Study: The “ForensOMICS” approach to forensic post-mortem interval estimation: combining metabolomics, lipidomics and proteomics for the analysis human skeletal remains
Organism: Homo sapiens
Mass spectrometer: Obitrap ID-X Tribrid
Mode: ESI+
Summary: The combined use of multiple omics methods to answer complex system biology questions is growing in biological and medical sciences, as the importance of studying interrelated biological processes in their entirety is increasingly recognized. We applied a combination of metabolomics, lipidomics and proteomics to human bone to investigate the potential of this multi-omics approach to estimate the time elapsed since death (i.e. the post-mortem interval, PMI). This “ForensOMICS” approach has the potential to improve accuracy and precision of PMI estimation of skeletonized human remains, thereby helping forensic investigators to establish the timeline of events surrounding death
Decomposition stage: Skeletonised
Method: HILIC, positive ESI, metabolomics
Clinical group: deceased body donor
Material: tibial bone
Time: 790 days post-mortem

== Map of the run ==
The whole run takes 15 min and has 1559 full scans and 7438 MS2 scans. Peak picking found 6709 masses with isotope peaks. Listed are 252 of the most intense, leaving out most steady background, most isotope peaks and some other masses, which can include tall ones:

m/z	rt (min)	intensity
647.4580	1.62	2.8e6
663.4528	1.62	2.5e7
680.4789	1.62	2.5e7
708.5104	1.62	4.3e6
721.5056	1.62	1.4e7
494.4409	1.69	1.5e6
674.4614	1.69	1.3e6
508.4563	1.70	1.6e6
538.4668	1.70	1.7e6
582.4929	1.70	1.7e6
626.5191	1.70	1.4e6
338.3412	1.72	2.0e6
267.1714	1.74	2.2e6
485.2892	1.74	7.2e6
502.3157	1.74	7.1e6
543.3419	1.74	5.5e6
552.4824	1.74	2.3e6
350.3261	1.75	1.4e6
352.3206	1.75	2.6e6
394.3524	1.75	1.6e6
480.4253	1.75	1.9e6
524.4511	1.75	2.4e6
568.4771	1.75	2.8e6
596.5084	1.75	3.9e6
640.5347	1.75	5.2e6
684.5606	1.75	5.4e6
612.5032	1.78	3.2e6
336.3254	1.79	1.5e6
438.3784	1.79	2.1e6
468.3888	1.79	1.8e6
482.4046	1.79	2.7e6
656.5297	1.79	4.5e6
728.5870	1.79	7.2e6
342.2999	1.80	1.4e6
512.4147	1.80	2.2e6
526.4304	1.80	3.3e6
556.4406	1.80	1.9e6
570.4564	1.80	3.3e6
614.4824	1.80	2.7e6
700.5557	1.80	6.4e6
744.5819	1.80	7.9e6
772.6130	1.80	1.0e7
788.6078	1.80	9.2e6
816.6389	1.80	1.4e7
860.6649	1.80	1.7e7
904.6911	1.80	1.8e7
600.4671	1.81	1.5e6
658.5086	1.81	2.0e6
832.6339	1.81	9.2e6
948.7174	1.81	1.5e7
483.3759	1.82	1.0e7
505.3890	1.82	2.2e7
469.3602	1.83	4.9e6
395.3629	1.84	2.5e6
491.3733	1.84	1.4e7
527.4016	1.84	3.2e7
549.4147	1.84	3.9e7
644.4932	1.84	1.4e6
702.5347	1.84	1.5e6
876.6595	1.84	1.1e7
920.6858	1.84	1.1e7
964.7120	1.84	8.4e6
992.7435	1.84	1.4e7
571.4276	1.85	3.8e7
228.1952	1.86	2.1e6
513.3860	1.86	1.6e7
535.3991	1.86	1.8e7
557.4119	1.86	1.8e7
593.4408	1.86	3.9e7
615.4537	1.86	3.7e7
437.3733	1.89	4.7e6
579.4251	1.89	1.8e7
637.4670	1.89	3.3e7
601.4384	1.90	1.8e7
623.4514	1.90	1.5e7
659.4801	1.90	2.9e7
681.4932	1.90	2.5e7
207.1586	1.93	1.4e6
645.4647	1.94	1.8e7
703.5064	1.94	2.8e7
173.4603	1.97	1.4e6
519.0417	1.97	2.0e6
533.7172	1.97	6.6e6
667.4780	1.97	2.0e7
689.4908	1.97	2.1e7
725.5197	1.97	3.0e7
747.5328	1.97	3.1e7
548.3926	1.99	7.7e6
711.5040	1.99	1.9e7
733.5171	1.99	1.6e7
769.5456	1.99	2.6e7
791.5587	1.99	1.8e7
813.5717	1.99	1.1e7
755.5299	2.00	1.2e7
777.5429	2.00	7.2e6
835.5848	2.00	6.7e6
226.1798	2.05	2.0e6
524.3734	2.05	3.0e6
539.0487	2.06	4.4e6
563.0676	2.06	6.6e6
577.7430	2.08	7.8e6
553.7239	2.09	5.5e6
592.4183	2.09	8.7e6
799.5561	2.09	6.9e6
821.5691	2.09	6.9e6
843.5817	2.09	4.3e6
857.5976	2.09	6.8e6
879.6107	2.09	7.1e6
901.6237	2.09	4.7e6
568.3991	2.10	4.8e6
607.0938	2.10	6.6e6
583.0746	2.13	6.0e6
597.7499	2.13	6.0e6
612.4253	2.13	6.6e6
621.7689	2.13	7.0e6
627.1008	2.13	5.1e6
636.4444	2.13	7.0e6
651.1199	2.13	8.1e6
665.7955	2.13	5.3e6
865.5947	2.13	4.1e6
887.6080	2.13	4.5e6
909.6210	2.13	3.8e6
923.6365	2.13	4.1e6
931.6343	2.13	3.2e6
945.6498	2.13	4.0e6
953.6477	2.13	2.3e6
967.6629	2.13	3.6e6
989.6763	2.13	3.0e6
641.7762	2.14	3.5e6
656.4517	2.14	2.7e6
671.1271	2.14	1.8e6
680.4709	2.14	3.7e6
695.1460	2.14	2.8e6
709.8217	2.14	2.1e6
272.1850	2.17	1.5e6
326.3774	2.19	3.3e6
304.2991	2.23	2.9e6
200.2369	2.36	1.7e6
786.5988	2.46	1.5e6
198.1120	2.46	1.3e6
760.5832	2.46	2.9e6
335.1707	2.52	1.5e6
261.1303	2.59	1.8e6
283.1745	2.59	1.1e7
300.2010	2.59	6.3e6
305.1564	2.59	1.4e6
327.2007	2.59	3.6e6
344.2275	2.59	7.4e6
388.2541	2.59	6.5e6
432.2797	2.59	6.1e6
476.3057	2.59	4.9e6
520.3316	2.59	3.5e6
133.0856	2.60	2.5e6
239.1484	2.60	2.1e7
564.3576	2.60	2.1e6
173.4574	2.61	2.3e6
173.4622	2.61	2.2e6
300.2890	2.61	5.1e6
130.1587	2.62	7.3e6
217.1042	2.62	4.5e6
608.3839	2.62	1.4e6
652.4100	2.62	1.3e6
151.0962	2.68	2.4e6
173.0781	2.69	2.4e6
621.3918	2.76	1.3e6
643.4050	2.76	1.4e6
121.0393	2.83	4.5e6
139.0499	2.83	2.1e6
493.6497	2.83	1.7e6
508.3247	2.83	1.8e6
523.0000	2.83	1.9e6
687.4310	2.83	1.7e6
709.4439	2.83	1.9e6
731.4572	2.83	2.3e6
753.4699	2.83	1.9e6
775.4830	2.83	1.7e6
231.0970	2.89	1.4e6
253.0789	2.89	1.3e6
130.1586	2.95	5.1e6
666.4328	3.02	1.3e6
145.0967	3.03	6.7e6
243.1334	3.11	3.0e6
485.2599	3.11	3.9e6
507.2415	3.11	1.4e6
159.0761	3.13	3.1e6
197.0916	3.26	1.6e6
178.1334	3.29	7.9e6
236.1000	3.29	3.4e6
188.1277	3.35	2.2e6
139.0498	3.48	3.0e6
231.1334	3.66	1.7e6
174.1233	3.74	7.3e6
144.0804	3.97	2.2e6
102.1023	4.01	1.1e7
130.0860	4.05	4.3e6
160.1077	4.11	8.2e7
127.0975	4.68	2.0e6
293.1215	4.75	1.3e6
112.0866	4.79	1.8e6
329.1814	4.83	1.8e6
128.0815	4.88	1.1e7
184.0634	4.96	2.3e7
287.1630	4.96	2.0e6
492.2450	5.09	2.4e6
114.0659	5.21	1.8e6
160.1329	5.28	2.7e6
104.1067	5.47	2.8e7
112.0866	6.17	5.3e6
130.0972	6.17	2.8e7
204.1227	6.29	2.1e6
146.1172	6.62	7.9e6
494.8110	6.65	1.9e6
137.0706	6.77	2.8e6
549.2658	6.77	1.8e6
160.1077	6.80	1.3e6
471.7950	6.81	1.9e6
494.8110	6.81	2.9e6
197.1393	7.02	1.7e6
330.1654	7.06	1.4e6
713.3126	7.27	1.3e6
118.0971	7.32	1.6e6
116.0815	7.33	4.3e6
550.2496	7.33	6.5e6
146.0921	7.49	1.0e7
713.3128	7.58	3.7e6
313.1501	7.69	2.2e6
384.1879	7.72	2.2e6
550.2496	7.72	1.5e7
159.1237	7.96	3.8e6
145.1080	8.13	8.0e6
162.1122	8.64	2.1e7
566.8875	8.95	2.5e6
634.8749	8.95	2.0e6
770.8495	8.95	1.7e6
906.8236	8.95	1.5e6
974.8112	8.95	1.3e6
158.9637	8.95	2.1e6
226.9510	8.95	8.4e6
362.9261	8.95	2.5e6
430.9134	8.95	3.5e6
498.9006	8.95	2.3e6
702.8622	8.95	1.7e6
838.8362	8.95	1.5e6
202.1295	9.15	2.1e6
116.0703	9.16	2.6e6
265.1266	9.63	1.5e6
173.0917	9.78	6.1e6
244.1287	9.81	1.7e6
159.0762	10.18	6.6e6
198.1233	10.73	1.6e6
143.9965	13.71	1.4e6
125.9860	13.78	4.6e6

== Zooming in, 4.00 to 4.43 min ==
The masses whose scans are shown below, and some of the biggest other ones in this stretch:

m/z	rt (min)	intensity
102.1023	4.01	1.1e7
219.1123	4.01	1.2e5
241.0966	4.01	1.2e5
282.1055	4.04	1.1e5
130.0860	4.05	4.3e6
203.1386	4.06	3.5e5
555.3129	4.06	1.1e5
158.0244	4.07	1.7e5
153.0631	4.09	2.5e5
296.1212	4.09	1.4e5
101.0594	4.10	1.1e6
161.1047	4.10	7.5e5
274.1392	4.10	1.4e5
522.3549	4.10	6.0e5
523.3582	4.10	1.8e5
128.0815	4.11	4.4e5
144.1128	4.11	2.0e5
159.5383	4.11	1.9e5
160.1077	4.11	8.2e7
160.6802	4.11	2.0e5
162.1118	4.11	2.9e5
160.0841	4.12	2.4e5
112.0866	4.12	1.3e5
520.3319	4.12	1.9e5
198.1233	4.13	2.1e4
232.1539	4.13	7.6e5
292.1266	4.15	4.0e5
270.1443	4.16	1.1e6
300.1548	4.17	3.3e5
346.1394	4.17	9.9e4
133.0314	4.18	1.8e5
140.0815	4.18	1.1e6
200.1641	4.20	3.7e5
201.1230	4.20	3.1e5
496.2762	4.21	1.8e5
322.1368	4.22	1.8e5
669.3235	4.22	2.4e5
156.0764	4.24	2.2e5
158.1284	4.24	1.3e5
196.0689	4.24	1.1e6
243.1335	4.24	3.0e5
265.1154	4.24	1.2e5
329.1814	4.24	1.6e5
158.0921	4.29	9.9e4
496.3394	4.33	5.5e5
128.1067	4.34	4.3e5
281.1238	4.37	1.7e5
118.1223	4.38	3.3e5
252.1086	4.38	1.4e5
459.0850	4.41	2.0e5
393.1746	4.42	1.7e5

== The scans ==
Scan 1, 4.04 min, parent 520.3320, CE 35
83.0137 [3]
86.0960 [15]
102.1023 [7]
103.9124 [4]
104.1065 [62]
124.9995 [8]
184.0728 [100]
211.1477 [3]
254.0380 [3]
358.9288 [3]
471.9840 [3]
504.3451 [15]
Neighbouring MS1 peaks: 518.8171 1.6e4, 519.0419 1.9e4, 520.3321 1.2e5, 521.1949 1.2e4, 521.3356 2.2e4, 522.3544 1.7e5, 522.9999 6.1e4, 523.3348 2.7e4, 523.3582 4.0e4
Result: Not annotated.

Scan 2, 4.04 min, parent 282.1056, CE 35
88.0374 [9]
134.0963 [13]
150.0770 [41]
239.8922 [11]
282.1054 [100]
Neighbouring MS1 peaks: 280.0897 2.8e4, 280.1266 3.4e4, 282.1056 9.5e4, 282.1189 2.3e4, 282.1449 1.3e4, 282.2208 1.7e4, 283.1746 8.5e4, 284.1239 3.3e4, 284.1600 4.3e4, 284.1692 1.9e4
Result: Best ion formula, uncertain: C10H17N3NaO5+. This ion alone may not settle the call.

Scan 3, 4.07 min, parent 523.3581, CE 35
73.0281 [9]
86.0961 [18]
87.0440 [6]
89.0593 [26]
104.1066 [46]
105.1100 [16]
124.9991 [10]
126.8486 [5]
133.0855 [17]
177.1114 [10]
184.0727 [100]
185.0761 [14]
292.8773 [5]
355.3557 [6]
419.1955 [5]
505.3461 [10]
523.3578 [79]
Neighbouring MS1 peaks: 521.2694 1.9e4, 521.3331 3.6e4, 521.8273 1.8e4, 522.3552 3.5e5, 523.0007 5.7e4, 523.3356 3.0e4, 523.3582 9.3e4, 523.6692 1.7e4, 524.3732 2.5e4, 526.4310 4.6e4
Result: The ion is C26H53NO7P+. Likely class: Glycerophospholipids. The selected precursor is its M+1 isotope peak. The spectrum may be mixed.

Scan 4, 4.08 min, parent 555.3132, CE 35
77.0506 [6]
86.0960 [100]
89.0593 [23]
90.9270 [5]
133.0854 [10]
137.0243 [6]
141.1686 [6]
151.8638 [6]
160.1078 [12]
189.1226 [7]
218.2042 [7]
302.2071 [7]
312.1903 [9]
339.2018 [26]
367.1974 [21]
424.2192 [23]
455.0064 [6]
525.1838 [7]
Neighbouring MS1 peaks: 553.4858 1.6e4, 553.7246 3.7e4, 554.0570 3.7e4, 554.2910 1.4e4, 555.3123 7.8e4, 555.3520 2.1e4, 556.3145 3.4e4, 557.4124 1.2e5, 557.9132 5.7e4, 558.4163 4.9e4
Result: No annotation.

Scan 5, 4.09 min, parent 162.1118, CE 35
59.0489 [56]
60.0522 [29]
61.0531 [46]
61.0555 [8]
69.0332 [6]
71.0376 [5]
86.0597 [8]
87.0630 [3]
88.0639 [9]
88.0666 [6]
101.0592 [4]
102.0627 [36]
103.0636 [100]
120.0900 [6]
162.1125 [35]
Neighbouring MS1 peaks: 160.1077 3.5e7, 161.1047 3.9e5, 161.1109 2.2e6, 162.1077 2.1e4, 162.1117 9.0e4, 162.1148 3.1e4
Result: Best ion formula, uncertain: C7H16NO3+. May be an in-source fragment.

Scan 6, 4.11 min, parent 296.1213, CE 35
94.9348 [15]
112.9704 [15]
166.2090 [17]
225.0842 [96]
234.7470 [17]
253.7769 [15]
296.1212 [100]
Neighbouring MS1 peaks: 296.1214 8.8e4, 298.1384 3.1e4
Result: Best ion formula, uncertain: C17H18N3S+. This scan alone may not settle the call. Some main peaks are unassigned, so the spectrum may be mixed.

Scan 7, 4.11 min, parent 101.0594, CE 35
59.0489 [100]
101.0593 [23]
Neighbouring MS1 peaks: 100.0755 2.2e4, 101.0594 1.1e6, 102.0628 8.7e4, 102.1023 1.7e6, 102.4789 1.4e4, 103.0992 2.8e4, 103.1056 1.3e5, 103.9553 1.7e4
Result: The ion is C5H9O2+. May be an in-source fragment.
Assigned peaks: 59.0489 C3H7O+ | 101.0593 precursor

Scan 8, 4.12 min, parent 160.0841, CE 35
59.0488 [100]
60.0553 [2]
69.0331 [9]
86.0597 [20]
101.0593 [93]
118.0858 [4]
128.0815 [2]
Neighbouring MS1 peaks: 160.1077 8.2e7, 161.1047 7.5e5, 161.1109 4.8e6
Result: Best ion formula, uncertain: C7H11N3Na+. This ion alone may not settle the call. The spectrum may be mixed.

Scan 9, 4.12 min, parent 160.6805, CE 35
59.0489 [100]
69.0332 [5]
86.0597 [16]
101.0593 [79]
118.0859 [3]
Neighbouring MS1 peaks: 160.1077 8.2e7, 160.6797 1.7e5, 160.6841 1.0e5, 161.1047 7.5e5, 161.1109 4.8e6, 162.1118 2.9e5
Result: No confident match or formula. The spectrum may be mixed.

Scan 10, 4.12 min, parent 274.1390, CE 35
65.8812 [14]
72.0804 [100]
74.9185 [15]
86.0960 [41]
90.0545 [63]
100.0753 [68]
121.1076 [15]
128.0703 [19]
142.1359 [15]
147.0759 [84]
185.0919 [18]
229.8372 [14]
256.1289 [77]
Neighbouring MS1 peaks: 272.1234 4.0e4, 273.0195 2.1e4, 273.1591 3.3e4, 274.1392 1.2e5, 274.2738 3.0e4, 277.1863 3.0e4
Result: Likely formula C11H19N3O5 ([M+H]+, ion C11H20N3O5+). Likely class: Carboxylic acids and derivatives.
Chance of each structure for C11H19N3O5 [M+H]+: CC(NC(=O)CNC(=O)C(NC=O)C(C)C)C(=O)O (in silico) (0.20) | CC(NC(=O)C(NC=O)C(C)C)C(=O)NCC(=O)O (in silico) (0.03) | something else (0.77)
Assigned peaks: 72.0804 C4H10N+ | 86.0960 C5H12N+ | 90.0545 C3H8NO2+ | 100.0753 C5H10NO+ | 128.0703 C6H10NO2+ | 147.0759 C5H11N2O3+ | 185.0919 C8H13N2O3+ | 256.1289 C11H18N3O4+

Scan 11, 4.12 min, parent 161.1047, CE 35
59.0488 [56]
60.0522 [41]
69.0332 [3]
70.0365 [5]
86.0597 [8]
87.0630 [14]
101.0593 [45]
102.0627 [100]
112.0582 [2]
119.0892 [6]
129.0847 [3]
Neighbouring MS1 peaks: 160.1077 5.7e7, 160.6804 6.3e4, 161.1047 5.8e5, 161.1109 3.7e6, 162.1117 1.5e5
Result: Unknown. The spectrum may be mixed.

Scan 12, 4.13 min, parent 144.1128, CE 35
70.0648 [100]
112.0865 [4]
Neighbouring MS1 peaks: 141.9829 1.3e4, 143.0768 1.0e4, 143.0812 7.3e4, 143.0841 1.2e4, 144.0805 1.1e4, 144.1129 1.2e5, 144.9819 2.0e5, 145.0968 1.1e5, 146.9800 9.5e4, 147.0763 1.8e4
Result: Likely formula C6H13N3O ([M+H]+, ion C6H14N3O+).
Chance of each structure for C6H13N3O [M+H]+: 2-methoxypyrrolidine-1-carboximidamide, COC1CCCN1C(=N)N (0.46) | something else (0.54)
Assigned peaks: 70.0648 C4H8N+ | 112.0865 C5H10N3+

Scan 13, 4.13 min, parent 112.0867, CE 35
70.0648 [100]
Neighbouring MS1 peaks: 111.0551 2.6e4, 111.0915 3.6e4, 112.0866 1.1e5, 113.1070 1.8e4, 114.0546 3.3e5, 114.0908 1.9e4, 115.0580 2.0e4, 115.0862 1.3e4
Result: Likely formula C5H9N3 ([M+H]+, ion C5H10N3+).
Chance of each structure for C5H9N3 [M+H]+: 2,5-dihydropyrrole-1-carboximidamide, N=C(N)N1CC=CC1 (0.30) | pyrrolidin-2-ylcyanamide, N#CNC1CCCN1 (0.17) | something else (0.53)
Assigned peaks: 70.0648 C4H8N+

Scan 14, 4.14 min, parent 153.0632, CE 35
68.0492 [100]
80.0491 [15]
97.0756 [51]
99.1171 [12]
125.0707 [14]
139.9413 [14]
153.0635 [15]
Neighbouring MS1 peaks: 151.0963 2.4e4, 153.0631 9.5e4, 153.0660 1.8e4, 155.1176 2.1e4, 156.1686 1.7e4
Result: The ion is C5H10N2NaO2+. This ion alone may not settle the call.
Assigned peaks: 68.0492 C4H6N+ | 80.0491 C5H6N+ | 153.0635 precursor

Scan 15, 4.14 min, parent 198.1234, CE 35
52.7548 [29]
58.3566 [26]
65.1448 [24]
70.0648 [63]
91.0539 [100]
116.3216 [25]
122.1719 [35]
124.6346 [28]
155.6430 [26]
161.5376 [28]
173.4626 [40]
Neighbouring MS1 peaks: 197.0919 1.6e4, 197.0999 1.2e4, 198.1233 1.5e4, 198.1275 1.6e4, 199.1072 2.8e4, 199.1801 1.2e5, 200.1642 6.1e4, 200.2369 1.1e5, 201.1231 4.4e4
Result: Best ion formula, uncertain: C9H16N3O2+. Some main peaks are unassigned, so the spectrum may be mixed. The spectrum may be mixed.

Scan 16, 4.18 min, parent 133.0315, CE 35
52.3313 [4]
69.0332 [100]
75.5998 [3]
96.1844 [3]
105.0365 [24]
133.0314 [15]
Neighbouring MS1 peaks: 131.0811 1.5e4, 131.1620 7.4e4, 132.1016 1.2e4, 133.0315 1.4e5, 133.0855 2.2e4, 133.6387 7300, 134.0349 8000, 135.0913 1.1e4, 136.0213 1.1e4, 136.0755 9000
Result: The ion is C5H9O2S+.
Assigned peaks: 69.0332 C4H5O+ | 105.0365 C4H9OS+ | 133.0314 precursor

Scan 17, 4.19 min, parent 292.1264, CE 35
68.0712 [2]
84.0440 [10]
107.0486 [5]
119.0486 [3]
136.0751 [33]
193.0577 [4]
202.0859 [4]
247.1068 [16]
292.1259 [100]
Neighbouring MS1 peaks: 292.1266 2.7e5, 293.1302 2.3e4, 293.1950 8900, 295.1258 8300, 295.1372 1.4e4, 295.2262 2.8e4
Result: Likely formula C12H19N3O4 ([M+Na]+, ion C12H19N3NaO4+). Likely class: Carboxylic acids and derivatives. This ion alone may not settle the call.
Assigned peaks: 84.0440 C4H6NO+ | 107.0486 C7H7O+ | 119.0486 C8H7O+ | 136.0751 C8H10NO+ | 193.0577 C7H10N2NaO3+ | 202.0859 C12H12NO2+ | 292.1259 precursor

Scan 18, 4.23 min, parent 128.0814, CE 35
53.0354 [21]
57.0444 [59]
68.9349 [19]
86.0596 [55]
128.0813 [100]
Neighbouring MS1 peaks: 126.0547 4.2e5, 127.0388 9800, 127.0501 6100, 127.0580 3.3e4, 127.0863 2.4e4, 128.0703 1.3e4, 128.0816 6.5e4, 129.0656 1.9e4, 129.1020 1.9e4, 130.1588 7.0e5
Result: Likely formula C5H9N3O ([M+H]+, ion C5H10N3O+).
Assigned peaks: 57.0444 C2H5N2+ | 86.0596 C4H8NO+ | 128.0813 precursor

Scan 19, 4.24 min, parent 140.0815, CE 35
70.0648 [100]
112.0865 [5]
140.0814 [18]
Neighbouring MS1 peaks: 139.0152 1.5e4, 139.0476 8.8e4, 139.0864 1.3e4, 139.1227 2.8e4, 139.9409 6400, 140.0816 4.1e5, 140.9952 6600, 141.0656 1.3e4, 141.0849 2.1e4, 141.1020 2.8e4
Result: Likely formula C6H9N3O ([M+H]+, ion C6H10N3O+).
Assigned peaks: 70.0648 C4H8N+ | 112.0865 C5H10N3+ | 140.0814 precursor

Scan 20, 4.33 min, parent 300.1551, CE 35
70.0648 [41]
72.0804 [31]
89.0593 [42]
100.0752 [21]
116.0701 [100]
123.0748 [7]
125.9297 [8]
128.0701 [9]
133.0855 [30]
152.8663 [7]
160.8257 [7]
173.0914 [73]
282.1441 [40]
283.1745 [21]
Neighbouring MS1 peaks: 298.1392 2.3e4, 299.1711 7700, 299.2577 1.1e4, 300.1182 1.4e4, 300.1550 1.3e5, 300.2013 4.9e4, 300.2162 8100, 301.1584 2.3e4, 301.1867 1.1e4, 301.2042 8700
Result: Likely formula C13H21N3O5 ([M+H]+, ion C13H22N3O5+). Likely class: Carboxylic acids and derivatives.
Chance of each structure for C13H21N3O5 [M+H]+: CC(C)C(NC=O)C(=O)NCC(=O)N1CCCC1C(=O)O (in silico) (0.17) | something else (0.83)
Assigned peaks: 70.0648 C4H8N+ | 72.0804 C4H10N+ | 89.0593 C4H9O2+ | 100.0752 C5H10NO+ | 116.0701 C5H10NO2+ | 128.0701 C6H10NO2+ | 133.0855 C6H13O3+ | 173.0914 C7H13N2O3+ | 282.1441 C13H20N3O4+

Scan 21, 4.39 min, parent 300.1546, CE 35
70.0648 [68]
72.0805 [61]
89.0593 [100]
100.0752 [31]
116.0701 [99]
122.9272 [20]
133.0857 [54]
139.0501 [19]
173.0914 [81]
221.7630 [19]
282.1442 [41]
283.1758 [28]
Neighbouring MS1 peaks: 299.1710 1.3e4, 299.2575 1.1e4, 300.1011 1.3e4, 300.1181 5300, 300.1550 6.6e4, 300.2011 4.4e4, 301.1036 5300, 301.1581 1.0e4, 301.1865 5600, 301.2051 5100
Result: Likely formula C13H21N3O5 ([M+H]+, ion C13H22N3O5+). Likely class: Carboxylic acids and derivatives.
Chance of each structure for C13H21N3O5 [M+H]+: CC(C)C(NC=O)C(=O)NCC(=O)N1CCCC1C(=O)O (in silico) (0.17) | something else (0.83)
Assigned peaks: 70.0648 C4H8N+ | 72.0805 C4H10N+ | 89.0593 C4H9O2+ | 100.0752 C5H10NO+ | 116.0701 C5H10NO2+ | 133.0857 C6H13O3+ | 139.0501 C6H7N2O2+ | 173.0914 C7H13N2O3+ | 282.1442 C13H20N3O4+

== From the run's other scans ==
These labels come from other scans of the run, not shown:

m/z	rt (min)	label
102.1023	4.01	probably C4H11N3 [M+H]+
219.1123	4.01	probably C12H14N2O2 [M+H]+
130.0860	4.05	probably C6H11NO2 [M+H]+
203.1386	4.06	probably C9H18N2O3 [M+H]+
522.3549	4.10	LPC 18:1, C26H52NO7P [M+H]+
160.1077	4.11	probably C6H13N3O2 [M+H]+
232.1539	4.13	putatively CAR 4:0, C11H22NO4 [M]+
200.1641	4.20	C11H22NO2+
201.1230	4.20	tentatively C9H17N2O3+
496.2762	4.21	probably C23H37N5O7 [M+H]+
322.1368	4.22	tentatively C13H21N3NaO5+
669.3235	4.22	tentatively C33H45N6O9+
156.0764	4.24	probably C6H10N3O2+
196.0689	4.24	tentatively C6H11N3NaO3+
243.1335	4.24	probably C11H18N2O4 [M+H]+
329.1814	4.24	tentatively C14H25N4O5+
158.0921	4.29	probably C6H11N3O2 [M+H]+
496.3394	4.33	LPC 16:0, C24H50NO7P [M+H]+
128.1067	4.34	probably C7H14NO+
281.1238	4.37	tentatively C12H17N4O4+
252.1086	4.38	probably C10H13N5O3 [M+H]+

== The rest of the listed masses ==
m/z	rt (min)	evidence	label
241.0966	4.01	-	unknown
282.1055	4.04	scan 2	tentatively C10H17N3NaO5+
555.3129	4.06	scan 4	unknown
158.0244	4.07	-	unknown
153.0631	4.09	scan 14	probably C5H10N2NaO2+
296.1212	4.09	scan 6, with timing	tentatively C17H18N3S+ (the spectrum may be mixed), though it may just be [M+Na]+ of the molecule that gives 274.1392 (C11H19N3O5)
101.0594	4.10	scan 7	probably C5H9O2+
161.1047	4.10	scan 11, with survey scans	probably an isotope peak of 160.1077
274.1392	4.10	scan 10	probably C11H19N3O5 [M+H]+
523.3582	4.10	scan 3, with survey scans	probably an isotope peak of 522.3549
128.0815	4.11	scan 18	probably C5H9N3O [M+H]+
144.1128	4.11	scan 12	probably C6H13N3O [M+H]+
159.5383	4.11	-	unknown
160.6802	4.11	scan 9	unknown
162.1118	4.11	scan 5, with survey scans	probably an isotope peak of 160.1077, and not the ion that its scan alone suggests
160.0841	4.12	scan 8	tentatively C7H11N3Na+ (the spectrum may be mixed)
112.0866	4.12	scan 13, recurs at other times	probably C5H9N3 [M+H]+ (perhaps background, or a peak's tail)
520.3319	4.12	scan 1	unknown
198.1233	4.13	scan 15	tentatively C9H16N3O2+ (the spectrum may be mixed)
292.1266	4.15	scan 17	probably C12H19N3O4 [M+Na]+
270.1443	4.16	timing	probably [M+H]+ of the molecule that gives 292.1266 (C12H19N3O4)
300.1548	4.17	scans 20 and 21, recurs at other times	probably C13H21N3O5 [M+H]+ (perhaps background, or a peak's tail)
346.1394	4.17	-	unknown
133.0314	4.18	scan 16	C5H9O2S+
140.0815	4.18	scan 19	probably C6H9N3O [M+H]+
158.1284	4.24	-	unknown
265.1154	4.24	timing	probably [M+Na]+ of the molecule that gives 243.1335 (C11H18N2O4)
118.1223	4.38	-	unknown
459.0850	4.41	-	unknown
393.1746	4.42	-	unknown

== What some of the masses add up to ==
- At 4.15 min, 2 masses probably come from one molecule, C12H19N3O4: 292.1266 [M+Na]+ and 270.1443 [M+H]+.
- At 4.24 min, 2 masses probably come from one molecule, C11H18N2O4: 243.1335 [M+H]+ and 265.1154 [M+Na]+.